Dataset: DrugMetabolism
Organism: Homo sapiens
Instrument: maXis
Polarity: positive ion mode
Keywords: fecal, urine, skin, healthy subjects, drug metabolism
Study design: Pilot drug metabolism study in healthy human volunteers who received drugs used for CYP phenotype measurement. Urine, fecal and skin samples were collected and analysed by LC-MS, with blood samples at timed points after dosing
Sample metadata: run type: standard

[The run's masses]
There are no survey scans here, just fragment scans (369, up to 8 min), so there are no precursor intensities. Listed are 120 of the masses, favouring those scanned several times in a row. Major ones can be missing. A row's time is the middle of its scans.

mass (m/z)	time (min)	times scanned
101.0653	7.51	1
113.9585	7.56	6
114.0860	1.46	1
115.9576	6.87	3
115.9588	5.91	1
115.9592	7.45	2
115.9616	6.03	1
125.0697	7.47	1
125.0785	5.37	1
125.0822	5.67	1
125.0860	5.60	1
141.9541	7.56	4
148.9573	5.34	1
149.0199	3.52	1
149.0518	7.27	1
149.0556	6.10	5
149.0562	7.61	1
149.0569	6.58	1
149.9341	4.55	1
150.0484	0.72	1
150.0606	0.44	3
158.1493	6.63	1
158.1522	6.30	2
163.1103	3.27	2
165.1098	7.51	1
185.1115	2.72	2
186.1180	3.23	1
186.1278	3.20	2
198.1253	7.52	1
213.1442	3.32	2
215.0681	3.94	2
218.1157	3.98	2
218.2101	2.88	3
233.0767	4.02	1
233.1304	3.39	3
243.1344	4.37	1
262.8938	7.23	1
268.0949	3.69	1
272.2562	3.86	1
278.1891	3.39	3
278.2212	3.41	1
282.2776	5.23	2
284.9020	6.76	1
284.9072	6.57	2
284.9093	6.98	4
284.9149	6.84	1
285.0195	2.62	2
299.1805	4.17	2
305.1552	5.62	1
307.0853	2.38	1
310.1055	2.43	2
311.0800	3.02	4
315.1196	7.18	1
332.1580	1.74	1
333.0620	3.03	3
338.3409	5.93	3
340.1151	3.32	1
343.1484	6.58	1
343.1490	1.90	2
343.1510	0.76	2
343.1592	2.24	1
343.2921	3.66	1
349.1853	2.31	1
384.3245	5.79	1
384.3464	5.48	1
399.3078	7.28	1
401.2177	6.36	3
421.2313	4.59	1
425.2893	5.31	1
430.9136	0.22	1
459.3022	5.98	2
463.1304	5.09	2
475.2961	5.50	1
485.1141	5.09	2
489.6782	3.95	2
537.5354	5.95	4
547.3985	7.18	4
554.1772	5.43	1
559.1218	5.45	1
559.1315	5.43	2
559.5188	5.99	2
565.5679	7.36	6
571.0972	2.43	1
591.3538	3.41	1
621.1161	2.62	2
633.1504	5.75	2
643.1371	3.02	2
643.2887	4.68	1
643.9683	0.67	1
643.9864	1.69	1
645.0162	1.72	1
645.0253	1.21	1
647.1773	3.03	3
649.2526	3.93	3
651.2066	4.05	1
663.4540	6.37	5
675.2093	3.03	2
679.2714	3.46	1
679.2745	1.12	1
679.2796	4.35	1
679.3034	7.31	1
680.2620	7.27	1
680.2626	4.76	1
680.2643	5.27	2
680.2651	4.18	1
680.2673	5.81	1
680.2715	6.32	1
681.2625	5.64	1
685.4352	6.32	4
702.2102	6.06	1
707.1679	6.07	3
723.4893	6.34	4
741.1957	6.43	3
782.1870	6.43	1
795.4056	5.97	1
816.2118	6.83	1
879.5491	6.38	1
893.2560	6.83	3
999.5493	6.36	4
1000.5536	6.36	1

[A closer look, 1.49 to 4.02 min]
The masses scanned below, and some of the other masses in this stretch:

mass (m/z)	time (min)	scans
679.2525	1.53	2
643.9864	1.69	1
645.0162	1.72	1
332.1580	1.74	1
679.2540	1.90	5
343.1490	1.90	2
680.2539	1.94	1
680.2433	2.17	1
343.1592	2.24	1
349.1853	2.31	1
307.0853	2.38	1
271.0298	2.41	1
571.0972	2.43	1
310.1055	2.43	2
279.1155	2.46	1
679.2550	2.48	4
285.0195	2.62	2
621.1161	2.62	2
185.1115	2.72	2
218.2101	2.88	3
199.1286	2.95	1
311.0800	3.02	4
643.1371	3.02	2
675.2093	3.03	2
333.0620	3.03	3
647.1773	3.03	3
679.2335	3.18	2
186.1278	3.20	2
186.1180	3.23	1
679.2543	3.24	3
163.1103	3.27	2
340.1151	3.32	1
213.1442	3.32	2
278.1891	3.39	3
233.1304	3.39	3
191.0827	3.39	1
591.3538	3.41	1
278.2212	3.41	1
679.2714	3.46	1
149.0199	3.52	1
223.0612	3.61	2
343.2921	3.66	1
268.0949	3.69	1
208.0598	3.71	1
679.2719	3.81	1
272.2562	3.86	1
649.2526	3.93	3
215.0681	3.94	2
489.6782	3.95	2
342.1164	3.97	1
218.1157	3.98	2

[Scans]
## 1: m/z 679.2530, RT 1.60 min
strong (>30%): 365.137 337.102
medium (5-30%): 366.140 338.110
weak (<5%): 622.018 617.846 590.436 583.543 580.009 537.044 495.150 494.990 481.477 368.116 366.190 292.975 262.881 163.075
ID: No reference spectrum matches. Candidate ion formulas, none certain: C33H43O15+, score 0.09.

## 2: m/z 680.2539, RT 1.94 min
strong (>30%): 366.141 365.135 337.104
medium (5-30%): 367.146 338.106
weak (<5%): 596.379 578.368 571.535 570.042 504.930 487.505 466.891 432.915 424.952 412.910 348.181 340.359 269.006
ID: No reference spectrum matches. Candidate ion formulas, none certain: C32H42NO15+, score 0.20.

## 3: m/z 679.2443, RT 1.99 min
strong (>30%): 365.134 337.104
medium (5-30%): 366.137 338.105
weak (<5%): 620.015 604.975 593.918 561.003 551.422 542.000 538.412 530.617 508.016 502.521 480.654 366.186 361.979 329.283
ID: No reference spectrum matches. No formula scored well.

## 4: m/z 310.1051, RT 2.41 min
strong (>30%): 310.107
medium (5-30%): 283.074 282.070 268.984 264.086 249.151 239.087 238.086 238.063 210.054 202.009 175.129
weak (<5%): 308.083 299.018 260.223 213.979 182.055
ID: Tentative composition C18H16NO4+. This scan alone may not settle the call.

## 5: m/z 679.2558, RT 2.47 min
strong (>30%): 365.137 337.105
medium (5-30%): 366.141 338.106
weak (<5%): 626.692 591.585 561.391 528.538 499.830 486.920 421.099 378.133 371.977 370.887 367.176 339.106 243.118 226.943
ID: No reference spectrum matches. Candidate ion formulas, none certain: C33H43O15+, score 0.31; C31H44NaO15+, score 0.14.

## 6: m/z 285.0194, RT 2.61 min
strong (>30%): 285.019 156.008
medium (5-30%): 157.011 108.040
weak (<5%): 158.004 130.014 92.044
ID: [M+H]+ of C10H9ClN4O2S, probably Sulfachloropyridazine, Nc1ccc(S(=O)(=O)Nc2ccc(Cl)nn2)cc1. Confidence 0.89. Likely class: Benzene and substituted derivatives.
Structure candidates for C10H9ClN4O2S [M+H]+, most likely first: Sulfachloropyridazine, Nc1ccc(S(=O)(=O)Nc2ccc(Cl)nn2)cc1, p=89%; Sulfaclozine, Nc1ccc(S(=O)(=O)Nc2cncc(Cl)n2)cc1, p=4%; not listed, p=7%

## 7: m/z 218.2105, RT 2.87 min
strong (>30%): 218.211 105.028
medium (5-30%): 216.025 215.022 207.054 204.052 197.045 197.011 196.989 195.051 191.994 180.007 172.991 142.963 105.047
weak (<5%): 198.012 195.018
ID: Tentative composition C12H28NO2+. This scan alone may not settle the call.

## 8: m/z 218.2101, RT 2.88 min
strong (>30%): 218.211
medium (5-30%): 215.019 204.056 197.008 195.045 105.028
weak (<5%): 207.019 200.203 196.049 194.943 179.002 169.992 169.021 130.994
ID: Tentative composition C12H28NO2+. This scan alone may not settle the call.

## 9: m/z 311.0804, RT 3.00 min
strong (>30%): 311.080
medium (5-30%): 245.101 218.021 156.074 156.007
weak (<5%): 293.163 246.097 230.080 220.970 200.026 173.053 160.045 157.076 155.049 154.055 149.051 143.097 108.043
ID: [M+H]+ of C12H14N4O4S, probably Sulfadimethoxine, COc1cc(NS(=O)(=O)c2ccc(N)cc2)nc(OC)n1. Confidence 0.77. Likely class: Benzene and substituted derivatives.
Annotated peaks: 311.080 = C12H15N4O4S+ precursor; 245.101 = C12H13N4O2+; 218.021 = C6H8N3O4S+; 200.026 = C10H6N3S+; 108.043 = C6H6NO+
Structure candidates for C12H14N4O4S [M+H]+, most likely first: Sulfadimethoxine, COc1cc(NS(=O)(=O)c2ccc(N)cc2)nc(OC)n1, p=77%; Sulfadoxine, COc1ncnc(NS(=O)(=O)c2ccc(N)cc2)c1OC, p=7%; sulphamoprine, COc1cc(OC)nc(NS(=O)(=O)c2ccc(N)cc2)n1, p=6%; not listed, p=10%

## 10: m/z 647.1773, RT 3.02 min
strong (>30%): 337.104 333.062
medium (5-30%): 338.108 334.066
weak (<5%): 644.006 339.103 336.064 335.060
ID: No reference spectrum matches. Candidate ion formulas, none certain: C27H35O18+, score 0.16.

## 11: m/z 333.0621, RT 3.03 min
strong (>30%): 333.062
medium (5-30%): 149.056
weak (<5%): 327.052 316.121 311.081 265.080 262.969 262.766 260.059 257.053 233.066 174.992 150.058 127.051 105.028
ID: Comes out with scan 9, and together they fit one molecule, C12H14N4O4S, as [M+H]+ there and [M+Na]+ here. [M+Na]+ of C12H14N4O4S; best candidate, uncertain: Sulfadimethoxine, COc1cc(NS(=O)(=O)c2ccc(N)cc2)nc(OC)n1. Another ion of the same compound would help confirm this. Confidence 0.51.
Annotated peaks: 333.062 = C12H14N4NaO4S+ precursor; 105.028 = C2H5N2O3+

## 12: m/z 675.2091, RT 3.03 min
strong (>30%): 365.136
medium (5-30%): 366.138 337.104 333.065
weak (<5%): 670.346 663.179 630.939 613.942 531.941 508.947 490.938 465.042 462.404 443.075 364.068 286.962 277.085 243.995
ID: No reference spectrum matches. Candidate ion formulas, none certain: C22H44O21P+, score 0.10.

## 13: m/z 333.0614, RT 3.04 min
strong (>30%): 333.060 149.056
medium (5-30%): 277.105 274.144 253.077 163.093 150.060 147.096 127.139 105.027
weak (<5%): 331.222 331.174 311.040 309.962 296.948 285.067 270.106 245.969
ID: Elutes with scan 9, and the two masses fit one molecule, C12H14N4O4S, as [M+H]+ there and [M+Na]+ here. [M+Na]+ of C12H14N4O4S; best candidate, uncertain: Sulfadimethoxine, COc1cc(NS(=O)(=O)c2ccc(N)cc2)nc(OC)n1. Another ion of the same compound would help confirm this. Confidence 0.52.
Annotated peaks: 333.060 = C12H14N4NaO4S+ precursor; 285.067 = C10H13N4O4S+; 253.077 = C10H13N4O2S+

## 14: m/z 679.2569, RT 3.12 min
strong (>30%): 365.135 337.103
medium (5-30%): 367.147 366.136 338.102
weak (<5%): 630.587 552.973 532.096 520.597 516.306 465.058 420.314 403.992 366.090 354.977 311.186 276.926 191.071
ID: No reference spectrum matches. No formula scored well.

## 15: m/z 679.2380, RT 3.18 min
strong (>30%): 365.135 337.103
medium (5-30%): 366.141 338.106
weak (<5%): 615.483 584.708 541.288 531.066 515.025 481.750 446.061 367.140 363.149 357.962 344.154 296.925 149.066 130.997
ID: Tentative composition C34H40NaO13+. Another ion of the same compound would help confirm this. Confidence 0.64.

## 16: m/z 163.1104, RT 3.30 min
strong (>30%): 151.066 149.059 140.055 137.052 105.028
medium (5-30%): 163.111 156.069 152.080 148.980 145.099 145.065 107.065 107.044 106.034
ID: Tentative composition C11H15O+. This scan alone may not settle the call. Much of the strong signal is not assigned to this ion.

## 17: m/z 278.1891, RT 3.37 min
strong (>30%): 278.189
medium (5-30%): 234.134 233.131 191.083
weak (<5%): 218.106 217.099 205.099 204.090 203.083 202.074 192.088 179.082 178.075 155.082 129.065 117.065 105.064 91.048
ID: Composition C20H24N+; not identified further. Confidence 0.98. Likely class: Dibenzocycloheptenes. This scan alone may not settle the call.
Annotated peaks: 278.189 = C20H24N+ precursor; 233.131 = C18H17+; 205.099 = C16H13+

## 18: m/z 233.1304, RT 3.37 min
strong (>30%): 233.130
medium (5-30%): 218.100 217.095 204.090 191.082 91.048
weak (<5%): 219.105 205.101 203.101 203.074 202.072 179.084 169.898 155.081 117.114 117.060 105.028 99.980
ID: Composition C18H17+; not identified further. This scan alone may not settle the call.

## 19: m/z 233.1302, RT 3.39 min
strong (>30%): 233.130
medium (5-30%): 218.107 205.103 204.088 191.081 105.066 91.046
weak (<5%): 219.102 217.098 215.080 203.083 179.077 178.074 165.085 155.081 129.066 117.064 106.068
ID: Composition C18H17+; not identified further. This scan alone may not settle the call.

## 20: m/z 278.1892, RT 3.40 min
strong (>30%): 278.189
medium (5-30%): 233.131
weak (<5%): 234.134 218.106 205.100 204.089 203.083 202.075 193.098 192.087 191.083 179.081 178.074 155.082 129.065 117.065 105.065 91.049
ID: Composition C20H24N+; not identified further. Confidence 0.98. Likely class: Dibenzocycloheptenes. This scan alone may not settle the call.
Annotated peaks: 278.189 = C20H24N+ precursor; 233.131 = C18H17+; 205.100 = C16H13+; 191.083 = C15H11+

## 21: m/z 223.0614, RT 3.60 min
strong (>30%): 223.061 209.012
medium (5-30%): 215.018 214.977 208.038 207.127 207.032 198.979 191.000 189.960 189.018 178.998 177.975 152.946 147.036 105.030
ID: Reads as siloxane background ion. This scan alone may not settle the call. Confidence 0.93.

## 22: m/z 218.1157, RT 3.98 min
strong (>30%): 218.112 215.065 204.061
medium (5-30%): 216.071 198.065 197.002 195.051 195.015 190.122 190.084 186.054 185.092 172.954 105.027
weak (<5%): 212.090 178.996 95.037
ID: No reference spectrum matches. No formula scored well. Mass differences fit CO to 190.122, C2H4 to 190.084.

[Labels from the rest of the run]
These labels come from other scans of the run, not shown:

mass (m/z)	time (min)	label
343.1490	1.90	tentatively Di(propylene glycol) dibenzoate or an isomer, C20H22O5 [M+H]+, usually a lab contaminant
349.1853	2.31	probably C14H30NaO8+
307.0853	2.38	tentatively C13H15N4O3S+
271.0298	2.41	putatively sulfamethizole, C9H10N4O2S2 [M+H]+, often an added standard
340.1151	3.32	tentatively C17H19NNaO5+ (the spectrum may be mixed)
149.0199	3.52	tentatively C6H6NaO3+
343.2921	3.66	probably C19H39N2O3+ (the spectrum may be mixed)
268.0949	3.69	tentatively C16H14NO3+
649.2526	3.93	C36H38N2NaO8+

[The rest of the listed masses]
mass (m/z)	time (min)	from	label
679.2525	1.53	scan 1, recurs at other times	unknown (perhaps background, or a peak's tail)
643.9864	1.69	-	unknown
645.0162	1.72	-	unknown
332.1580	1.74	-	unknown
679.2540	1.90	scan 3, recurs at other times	unknown (perhaps background, or a peak's tail)
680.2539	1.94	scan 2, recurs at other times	unknown (perhaps background, or a peak's tail)
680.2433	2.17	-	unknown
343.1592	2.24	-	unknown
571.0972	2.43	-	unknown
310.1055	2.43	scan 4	tentatively C18H16NO4+
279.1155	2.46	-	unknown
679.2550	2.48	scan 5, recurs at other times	unknown (perhaps background, or a peak's tail)
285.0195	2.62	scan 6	likely Sulfachloropyridazine, C10H9ClN4O2S [M+H]+, often an added standard
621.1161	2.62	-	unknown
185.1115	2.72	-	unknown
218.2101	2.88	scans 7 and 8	tentatively C12H28NO2+
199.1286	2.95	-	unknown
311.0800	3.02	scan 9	likely Sulfadimethoxine, C12H14N4O4S [M+H]+, often an added standard
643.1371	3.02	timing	probably [2M+Na]+ of the molecule that gives 311.0800 (likely Sulfadimethoxine), often an added standard
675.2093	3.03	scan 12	unknown
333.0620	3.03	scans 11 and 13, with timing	probably [M+Na]+ of the molecule that gives 311.0800 (likely Sulfadimethoxine), often an added standard
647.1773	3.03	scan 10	unknown
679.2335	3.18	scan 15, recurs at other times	tentatively C34H40NaO13+ (perhaps background, or a peak's tail)
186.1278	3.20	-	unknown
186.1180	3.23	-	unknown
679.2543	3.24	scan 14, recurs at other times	unknown (perhaps background, or a peak's tail)
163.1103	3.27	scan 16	tentatively C11H15O+ (the spectrum may be mixed)
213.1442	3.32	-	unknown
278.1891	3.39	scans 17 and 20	probably C20H24N+
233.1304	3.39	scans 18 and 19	probably C18H17+
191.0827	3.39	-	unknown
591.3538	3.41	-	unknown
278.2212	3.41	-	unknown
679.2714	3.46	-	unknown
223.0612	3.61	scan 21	probably a siloxane background ion
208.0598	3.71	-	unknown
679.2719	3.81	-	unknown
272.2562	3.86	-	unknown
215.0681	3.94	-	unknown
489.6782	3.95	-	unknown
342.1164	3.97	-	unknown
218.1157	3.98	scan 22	unknown

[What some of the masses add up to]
- At 3.02 min, 3 masses probably come from one molecule, likely Sulfadimethoxine (C12H14N4O4S), often an added standard: 311.0800 [M+H]+, 333.0620 [M+Na]+ and 643.1371 [2M+Na]+.